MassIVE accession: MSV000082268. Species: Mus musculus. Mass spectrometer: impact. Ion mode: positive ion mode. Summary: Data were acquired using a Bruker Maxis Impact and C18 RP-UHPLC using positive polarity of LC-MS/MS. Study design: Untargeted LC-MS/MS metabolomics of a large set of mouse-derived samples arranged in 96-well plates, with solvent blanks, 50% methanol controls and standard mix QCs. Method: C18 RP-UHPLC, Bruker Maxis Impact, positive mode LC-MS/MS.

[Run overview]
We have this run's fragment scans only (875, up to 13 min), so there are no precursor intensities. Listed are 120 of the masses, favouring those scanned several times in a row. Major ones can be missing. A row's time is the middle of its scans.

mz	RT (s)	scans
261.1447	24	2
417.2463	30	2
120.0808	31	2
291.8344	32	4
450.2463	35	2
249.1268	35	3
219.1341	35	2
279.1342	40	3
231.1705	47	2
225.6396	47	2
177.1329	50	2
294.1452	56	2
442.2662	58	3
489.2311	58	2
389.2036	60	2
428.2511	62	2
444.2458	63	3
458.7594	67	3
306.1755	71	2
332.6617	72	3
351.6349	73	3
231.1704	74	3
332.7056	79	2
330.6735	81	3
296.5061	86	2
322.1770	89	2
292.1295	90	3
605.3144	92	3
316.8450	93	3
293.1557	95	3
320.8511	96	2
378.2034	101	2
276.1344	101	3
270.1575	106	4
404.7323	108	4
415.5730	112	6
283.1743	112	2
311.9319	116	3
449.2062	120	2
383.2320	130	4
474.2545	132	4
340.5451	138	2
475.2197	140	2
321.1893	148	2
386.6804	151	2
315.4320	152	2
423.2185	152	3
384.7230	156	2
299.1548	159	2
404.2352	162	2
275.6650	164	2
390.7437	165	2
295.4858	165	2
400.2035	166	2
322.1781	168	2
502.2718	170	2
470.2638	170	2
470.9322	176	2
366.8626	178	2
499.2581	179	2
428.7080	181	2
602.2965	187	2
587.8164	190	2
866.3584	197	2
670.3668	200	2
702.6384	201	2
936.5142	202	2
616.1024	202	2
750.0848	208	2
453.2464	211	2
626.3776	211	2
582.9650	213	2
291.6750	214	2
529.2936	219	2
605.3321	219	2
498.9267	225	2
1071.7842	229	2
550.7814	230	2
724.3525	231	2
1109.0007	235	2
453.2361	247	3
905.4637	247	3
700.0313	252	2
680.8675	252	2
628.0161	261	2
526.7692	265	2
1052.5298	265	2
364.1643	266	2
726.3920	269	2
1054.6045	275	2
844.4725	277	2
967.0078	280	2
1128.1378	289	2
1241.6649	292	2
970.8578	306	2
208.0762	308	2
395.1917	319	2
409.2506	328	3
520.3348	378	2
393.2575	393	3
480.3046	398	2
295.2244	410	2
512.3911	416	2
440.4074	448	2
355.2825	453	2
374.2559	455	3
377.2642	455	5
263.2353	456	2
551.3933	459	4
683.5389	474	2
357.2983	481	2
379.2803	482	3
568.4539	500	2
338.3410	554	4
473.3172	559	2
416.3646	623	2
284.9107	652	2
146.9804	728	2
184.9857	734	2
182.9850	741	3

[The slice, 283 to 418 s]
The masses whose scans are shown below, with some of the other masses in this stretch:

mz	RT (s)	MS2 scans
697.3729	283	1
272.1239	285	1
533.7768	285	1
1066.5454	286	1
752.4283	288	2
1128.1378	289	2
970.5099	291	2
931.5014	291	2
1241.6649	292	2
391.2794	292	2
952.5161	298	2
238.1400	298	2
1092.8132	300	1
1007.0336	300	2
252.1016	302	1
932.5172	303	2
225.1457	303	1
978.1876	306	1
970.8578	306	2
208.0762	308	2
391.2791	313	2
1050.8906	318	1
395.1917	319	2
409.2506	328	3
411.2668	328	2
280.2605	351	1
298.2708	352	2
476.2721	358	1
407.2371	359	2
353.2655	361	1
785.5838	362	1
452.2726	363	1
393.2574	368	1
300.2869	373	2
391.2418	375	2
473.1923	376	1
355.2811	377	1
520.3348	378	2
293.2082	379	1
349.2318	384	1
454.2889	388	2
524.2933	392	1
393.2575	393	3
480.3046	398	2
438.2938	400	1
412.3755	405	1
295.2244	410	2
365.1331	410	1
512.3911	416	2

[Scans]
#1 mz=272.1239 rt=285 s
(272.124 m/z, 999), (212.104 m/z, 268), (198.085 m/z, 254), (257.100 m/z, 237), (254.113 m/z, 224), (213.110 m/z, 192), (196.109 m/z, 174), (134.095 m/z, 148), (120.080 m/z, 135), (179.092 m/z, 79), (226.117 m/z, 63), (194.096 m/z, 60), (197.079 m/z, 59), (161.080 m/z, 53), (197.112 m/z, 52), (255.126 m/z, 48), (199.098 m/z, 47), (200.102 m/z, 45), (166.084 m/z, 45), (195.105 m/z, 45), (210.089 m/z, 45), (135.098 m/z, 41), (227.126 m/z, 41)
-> Ion formula C16H18NO3+; adduct and structure open. This scan alone may not settle the call.

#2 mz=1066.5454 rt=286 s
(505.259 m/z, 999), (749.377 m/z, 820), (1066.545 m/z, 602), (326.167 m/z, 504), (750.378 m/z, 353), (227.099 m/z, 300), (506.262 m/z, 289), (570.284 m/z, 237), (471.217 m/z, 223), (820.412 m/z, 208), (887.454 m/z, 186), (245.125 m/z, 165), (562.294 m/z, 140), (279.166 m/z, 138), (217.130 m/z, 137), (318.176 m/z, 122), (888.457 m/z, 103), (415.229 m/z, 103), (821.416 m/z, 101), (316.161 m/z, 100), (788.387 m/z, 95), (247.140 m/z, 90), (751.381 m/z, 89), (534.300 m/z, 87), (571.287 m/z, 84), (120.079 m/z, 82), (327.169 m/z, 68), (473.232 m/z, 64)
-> Ion formula probably C56H76N9O12+. Likely class: Carboxylic acids and derivatives. This scan alone may not settle the call.
Peak formulas, by exact mass: 217.130: C8H17N4O3+

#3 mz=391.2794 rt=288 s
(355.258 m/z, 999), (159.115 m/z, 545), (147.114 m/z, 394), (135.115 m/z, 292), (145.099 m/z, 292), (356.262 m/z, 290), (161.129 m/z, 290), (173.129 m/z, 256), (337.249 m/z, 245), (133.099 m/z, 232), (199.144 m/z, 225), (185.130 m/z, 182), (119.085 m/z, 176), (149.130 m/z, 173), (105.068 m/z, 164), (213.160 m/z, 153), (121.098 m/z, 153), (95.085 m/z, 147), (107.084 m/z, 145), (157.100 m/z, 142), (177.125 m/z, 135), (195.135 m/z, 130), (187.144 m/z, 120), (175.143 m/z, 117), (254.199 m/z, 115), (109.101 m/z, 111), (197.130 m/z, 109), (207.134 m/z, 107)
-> Ion formula probably C24H39O4+. This scan alone may not settle the call.
Possible structures (probability): CC(CCC(=O)O)C1CCC2C3CC(=O)C4CC(O)CCC4(C)C3CCC12C as [M+H]+: 0.11; 3beta,7beta-Dihydroxychol-5-en-24-oic Acid, CC(CCC(=O)O)C1CCC2C3C(O)C=C4CC(O)CCC4(C)C3CCC12C as [M+H]+: 0.04; Muricholic acid, CC(CCC(=O)O)C1CCC2C3C(O)C(O)C4CC(O)CCC4(C)C3CCC12C as [M+H-H2O]+: 0.03; 12alpha-hydroxy-3-oxo-5beta-cholan-24-oate, CC(CCC(=O)O)C1CCC2C3CCC4CC(=O)CCC4(C)C3CC(O)C12C as [M+H]+: 0.03; not listed: 0.79
Peak formulas, by exact mass: 355.258: C24H35O2+ (2 H2O lost); 337.249: C24H33O+ (3 H2O lost); 197.130: C15H17+; 185.130: C14H17+; 159.115: C12H15+; 157.100: C12H13+; 149.130: C11H17+; 145.099: C11H13+; 135.115: C10H15+; 133.099: C10H13+; 119.085: C9H11+; 109.101: C8H13+; 107.084: C8H11+; 105.068: C8H9+; 95.085: C7H11+

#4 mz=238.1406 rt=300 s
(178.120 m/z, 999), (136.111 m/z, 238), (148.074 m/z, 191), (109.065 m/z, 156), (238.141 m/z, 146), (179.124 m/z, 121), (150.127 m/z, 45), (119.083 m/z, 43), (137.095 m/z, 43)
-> Ion formula probably C13H20NO3+. This scan alone may not settle the call. Much of the strong signal is not assigned to this ion.

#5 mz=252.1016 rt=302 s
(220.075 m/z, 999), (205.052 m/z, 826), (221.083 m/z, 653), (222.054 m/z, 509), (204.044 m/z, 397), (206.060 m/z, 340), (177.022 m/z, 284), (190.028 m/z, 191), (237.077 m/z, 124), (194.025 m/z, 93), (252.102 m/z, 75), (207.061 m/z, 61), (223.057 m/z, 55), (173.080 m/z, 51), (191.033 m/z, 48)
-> Likely metal adduct ion.

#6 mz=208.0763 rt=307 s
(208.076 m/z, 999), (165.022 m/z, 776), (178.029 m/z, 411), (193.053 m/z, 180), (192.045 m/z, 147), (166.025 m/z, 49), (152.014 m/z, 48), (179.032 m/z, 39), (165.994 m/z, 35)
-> Ion formula probably C11H14NOS+. This scan alone may not settle the call.
Peak formulas, by exact mass: 208.076: precursor; 192.045: C10H10NOS+ (CH4 lost); 178.029: C9H8NOS+ (C2H6 lost)

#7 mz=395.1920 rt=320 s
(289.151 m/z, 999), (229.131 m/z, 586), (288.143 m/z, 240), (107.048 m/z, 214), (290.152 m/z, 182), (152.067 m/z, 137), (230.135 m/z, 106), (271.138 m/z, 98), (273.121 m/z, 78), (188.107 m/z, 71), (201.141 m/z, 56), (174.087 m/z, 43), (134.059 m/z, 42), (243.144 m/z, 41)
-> C23H27N2O4+; most likely C23H26N2O4 as [M+H]+. No structure assigned. This scan alone may not settle the call.
Peak formulas, by exact mass: 289.151: C16H21N2O3+ (C7H6O lost); 273.121: C15H17N2O3+ (C8H10O lost); 188.107: C12H14NO+; 134.059: C8H8NO+; 107.048: C7H7O+

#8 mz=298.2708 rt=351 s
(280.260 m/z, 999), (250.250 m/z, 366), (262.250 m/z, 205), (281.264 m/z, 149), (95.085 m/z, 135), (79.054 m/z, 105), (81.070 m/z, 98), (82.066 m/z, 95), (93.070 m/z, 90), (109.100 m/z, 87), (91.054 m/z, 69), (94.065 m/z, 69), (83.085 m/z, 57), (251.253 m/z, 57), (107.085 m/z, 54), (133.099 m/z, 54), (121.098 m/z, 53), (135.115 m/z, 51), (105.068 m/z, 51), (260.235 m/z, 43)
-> A weak lead: SPB 18:2;O2, C18H35NO2, [M+H]+.
Peak formulas, by exact mass: 280.260: C18H34NO+ (H2O lost); 262.250: C18H32N+ (2 H2O lost); 250.250: C17H32N+ (CH4O2 lost); 135.115: C10H15+; 133.099: C10H13+; 109.100: C8H13+ (C10H23NO2 lost); 107.085: C8H11+; 105.068: C8H9+; 95.085: C7H11+; 94.065: C6H8N+; 93.070: C7H9+; 91.054: C7H7+; 83.085: C6H11+; 82.066: C5H8N+; 81.070: C6H9+; 79.054: C6H7+

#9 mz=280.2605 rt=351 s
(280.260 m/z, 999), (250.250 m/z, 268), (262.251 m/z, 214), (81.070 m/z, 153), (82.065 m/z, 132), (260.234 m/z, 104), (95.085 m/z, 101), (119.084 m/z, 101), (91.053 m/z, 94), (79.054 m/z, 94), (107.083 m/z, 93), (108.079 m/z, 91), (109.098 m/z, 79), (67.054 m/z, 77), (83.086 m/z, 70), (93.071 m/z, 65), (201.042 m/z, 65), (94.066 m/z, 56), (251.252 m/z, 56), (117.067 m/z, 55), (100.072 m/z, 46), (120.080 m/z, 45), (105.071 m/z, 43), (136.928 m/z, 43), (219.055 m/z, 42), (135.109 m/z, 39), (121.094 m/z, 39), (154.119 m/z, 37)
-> Comes out with scan 8, and together they fit one molecule, C18H35NO2, as [M+H]+ there and [M+H-H2O]+ here. A weak lead: SPB 18:2;O2, C18H35NO2, [M+H-H2O]+.
Peak formulas, by exact mass: 280.260: precursor; 262.251: C18H32N+ (H2O lost); 250.250: C17H32N+ (CH2O lost); 119.084: C9H11+; 108.079: C7H10N+ (C11H24O lost); 95.085: C7H11+ (C11H23NO lost); 94.066: C6H8N+ (C12H26O lost); 93.071: C7H9+ (C11H25NO lost); 91.053: C7H7+; 83.086: C6H11+ (C12H23NO lost); 82.065: C5H8N+ (C13H26O lost); 81.070: C6H9+ (C12H25NO lost); 79.054: C6H7+; 67.054: C5H7+

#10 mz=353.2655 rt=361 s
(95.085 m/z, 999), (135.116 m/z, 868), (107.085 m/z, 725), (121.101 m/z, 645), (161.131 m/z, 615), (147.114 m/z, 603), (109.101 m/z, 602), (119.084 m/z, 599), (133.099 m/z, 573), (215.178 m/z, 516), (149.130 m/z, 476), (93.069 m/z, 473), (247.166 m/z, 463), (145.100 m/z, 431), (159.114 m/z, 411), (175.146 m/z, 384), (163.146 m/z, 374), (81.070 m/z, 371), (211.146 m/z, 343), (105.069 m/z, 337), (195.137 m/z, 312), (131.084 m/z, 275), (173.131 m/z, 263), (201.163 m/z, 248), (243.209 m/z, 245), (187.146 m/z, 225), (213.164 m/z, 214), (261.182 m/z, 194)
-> Ion formula probably C21H37O4+.
Peak formulas, by exact mass: 243.209: C18H27+; 195.137: C12H19O2+ (C9H18O2 lost); 187.146: C14H19+; 175.146: C13H19+ (C8H18O4 lost); 173.131: C13H17+; 161.131: C12H17+ (C9H20O4 lost); 145.100: C11H13+; 135.116: C10H15+; 131.084: C10H11+; 121.101: C9H13+; 119.084: C9H11+; 109.101: C8H13+; 107.085: C8H11+; 105.069: C8H9+; 95.085: C7H11+; 93.069: C7H9+; 81.070: C6H9+

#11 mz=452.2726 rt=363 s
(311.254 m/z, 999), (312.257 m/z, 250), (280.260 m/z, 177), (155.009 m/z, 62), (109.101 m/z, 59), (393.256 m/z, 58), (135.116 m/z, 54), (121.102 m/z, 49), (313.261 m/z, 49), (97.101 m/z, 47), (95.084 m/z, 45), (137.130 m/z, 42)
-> C21H43NO7P+; most likely C21H42NO7P as [M+H]+. No structure assigned. This scan alone may not settle the call.
Peak formulas, by exact mass: 311.254: C19H35O3+ (C2H8NO4P lost); 280.260: C18H34NO+ (C3H9O6P lost); 155.009: C3H8O5P+; 135.116: C10H15+; 121.102: C9H13+; 109.101: C8H13+; 97.101: C7H13+; 95.084: C7H11+

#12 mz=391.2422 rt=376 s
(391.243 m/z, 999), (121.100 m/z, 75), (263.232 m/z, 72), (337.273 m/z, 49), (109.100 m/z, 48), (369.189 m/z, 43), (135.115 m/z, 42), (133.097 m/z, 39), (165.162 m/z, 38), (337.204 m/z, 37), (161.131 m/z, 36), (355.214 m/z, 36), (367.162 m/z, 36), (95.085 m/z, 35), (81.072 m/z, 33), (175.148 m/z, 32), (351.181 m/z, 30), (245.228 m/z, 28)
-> A weak lead: MG 18:3;O, C21H36O5, [M+Na]+. Another ion of the same compound would help confirm this.
Peak formulas, by exact mass: 391.243: precursor; 263.232: C16H32NaO+ (C5H4O4 lost); 245.228: C18H29+ (C3H7NaO5 lost); 175.148: C13H19+; 121.100: C9H13+; 95.085: C7H11+

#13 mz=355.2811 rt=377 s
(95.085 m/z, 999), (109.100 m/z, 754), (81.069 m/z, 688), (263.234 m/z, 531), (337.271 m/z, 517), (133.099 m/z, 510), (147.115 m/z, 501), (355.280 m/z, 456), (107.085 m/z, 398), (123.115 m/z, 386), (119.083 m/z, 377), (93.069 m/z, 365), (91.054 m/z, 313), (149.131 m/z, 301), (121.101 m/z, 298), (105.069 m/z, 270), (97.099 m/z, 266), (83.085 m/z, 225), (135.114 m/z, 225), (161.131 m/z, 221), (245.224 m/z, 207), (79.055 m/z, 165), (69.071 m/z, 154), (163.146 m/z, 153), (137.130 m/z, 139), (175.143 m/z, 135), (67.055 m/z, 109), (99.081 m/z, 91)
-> C21H39O4+; most likely C21H38O4 as [M+H]+. No structure assigned.
Peak formulas, by exact mass: 355.280: precursor; 337.271: C21H37O3+ (H2O lost); 263.234: C18H31O+ (C3H8O3 lost); 245.224: C18H29+; 163.146: C12H19+ (C9H20O4 lost); 161.131: C12H17+; 149.131: C11H17+; 147.115: C11H15+; 137.130: C10H17+; 123.115: C9H15+; 121.101: C9H13+; 119.083: C9H11+; 109.100: C8H13+; 107.085: C8H11+; 105.069: C8H9+; 99.081: C6H11O+; 97.099: C7H13+; 95.085: C7H11+; 93.069: C7H9+; 91.054: C7H7+; 83.085: C6H11+; 81.069: C6H9+; 79.055: C6H7+; 69.071: C5H9+; 67.055: C5H7+

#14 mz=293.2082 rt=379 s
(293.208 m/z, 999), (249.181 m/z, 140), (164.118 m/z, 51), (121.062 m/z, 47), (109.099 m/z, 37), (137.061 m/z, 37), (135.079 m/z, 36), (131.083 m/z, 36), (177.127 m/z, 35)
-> Ion formula probably C18H29O3+. This scan alone may not settle the call.

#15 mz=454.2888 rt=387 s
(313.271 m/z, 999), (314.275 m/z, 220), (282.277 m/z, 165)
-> Ion formula probably C21H45NO7P+. This scan alone may not settle the call.
Peak formulas, by exact mass: 313.271: C19H37O3+ (C2H8NO4P lost); 282.277: C18H36NO+ (C3H9O6P lost)

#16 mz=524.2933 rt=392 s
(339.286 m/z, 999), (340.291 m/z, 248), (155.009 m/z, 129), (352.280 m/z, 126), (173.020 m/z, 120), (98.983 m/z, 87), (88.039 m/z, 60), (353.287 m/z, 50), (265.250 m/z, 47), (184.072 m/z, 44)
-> Probably LPS 18:1, C24H46NO9P, as [M+H]+. This scan alone may not settle the call.
Peak formulas, by exact mass: 352.280: C21H38NO3+ (C3H9O6P lost); 339.286: C21H39O3+ (C3H8NO6P lost); 265.250: C18H33O+; 184.072: C5H15NO4P+; 173.020: C3H10O6P+; 155.009: C3H8O5P+; 98.983: H4O4P+; 88.039: C3H6NO2+

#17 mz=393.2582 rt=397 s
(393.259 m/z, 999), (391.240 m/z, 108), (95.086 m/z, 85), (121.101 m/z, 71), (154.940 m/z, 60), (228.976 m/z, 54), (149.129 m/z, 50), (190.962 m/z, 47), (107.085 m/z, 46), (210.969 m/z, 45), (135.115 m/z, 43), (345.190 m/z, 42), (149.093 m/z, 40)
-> Ion formula probably C21H38NaO5+. This scan alone may not settle the call.

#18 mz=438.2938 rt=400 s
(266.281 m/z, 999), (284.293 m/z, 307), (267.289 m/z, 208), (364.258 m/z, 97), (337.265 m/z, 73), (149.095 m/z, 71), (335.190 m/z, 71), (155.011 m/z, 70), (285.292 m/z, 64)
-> A weak lead: LPE O-16:1, C21H44NO6P, [M+H]+. This scan alone may not settle the call.
Peak formulas, by exact mass: 364.258: C18H39NO4P+ (C3H6O2 lost); 284.293: C18H38NO+ (C3H7O5P lost); 266.281: C18H36N+ (C3H9O6P lost); 149.095: C10H13O+

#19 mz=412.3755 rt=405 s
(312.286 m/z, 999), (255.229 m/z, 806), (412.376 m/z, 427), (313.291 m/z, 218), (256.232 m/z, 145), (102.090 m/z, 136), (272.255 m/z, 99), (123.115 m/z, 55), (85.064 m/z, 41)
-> Ion formula probably C25H50NO3+. This scan alone may not settle the call.
Possible structures for C25H49NO3 [M+H]+ (probability): CCCCCCCCCCCCCC(=O)OCCN1C(C)(C)CC(O)CC1(C)C (in silico): 0.12; not listed: 0.88
Peak formulas, by exact mass: 412.376: precursor; 312.286: C19H38NO2+ (C6H12O lost); 272.255: C16H34NO2+ (C9H16O lost); 255.229: C16H31O2+ (C9H19NO lost); 123.115: C9H15+; 102.090: C5H12NO+; 85.064: C5H9O+

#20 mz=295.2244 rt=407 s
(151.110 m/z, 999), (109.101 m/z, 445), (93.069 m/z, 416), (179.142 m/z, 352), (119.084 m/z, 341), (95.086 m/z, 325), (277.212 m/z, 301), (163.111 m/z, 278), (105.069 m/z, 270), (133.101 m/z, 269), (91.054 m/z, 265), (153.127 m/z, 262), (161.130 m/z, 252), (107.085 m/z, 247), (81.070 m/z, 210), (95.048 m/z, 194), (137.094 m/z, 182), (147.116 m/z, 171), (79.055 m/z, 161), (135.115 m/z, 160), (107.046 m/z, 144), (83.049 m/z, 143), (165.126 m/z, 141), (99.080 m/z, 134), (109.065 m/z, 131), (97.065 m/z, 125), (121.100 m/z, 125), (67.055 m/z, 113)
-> C18H31O3+; most likely C18H30O3 as [M+H]+. No structure assigned.
Peak formulas, by exact mass: 179.142: C12H19O+ (C6H12O2 lost); 165.126: C11H17O+ (C7H14O2 lost); 163.111: C11H15O+ (C7H16O2 lost); 161.130: C12H17+ (C6H14O3 lost); 153.127: C10H17O+ (C8H14O2 lost); 151.110: C10H15O+ (C8H16O2 lost); 147.116: C11H15+ (C7H16O3 lost); 137.094: C9H13O+ (C9H18O2 lost); 135.115: C10H15+ (C8H16O3 lost); 133.101: C10H13+ (C8H18O3 lost); 121.100: C9H13+ (C9H18O3 lost); 119.084: C9H11+ (C9H20O3 lost); 109.101: C8H13+ (C10H18O3 lost); 109.065: C7H9O+ (C11H22O2 lost); 107.085: C8H11+ (C10H20O3 lost); 105.069: C8H9+ (C10H22O3 lost); 99.080: C6H11O+ (C12H20O2 lost); 97.065: C6H9O+ (C12H22O2 lost); 95.086: C7H11+; 95.048: C6H7O+; 93.069: C7H9+; 91.054: C7H7+; 83.049: C5H7O+; 81.070: C6H9+; 79.055: C6H7+; 67.055: C5H7+

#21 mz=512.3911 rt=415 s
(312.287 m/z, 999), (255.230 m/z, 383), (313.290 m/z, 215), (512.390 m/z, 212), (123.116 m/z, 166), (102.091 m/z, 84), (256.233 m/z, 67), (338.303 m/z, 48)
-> Ion formula probably C29H54NO6+. This scan alone may not settle the call.
Possible structures for C29H53NO6 [M+H]+ (probability): CCCCCCCCCCCCCC(=O)OCCN1C(C)(C)CC(OC(=O)CCC(=O)O)CC1(C)C (in silico): 0.11; not listed: 0.89
Peak formulas, by exact mass: 512.390: precursor; 338.303: C21H40NO2+ (C8H14O4 lost); 312.287: C19H38NO2+; 255.230: C16H31O2+; 123.116: C9H15+; 102.091: C5H12NO+

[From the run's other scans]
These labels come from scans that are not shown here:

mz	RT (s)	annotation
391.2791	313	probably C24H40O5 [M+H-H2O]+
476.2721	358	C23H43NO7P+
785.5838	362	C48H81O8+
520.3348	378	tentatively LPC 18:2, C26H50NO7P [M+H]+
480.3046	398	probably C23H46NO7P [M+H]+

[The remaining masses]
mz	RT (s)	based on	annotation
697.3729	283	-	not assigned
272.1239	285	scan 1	probably C16H18NO3+
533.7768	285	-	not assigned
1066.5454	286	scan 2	tentatively C56H76N9O12+
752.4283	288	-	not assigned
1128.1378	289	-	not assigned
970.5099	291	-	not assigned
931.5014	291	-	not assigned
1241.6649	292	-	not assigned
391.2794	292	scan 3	tentatively C24H39O4+
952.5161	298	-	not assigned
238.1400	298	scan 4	tentatively C13H20NO3+ (the spectrum may be mixed)
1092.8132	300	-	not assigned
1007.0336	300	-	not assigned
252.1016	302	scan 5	probably a metal adduct ion
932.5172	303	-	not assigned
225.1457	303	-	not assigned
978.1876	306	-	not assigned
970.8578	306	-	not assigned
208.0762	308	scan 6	tentatively C11H14NOS+
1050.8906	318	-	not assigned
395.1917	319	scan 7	probably C23H26N2O4 [M+H]+
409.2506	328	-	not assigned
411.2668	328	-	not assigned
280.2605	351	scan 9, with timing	probably [M+H-H2O]+ of the molecule that gives 298.2708 (tentatively SPB 18:2;O2)
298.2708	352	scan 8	tentatively SPB 18:2;O2, C18H35NO2 [M+H]+
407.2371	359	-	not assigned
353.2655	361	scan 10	tentatively C21H37O4+
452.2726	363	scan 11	probably C21H42NO7P [M+H]+
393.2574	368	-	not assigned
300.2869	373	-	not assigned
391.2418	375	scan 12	tentatively MG 18:3;O, C21H36O5 [M+Na]+
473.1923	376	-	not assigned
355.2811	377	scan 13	probably C21H38O4 [M+H]+
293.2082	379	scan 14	tentatively C18H29O3+
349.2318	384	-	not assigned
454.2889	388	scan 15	tentatively C21H45NO7P+
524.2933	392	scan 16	likely LPS 18:1, C24H46NO9P [M+H]+
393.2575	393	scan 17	tentatively C21H38NaO5+
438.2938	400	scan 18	tentatively LPE O-16:1, C21H44NO6P [M+H]+
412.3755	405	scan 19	tentatively C25H50NO3+
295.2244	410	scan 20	probably C18H30O3 [M+H]+
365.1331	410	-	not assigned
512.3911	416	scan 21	tentatively C29H54NO6+

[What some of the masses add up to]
- At 352 s, 2 masses probably come from one molecule, tentatively SPB 18:2;O2 (C18H35NO2): 298.2708 [M+H]+ and 280.2605 [M+H-H2O]+.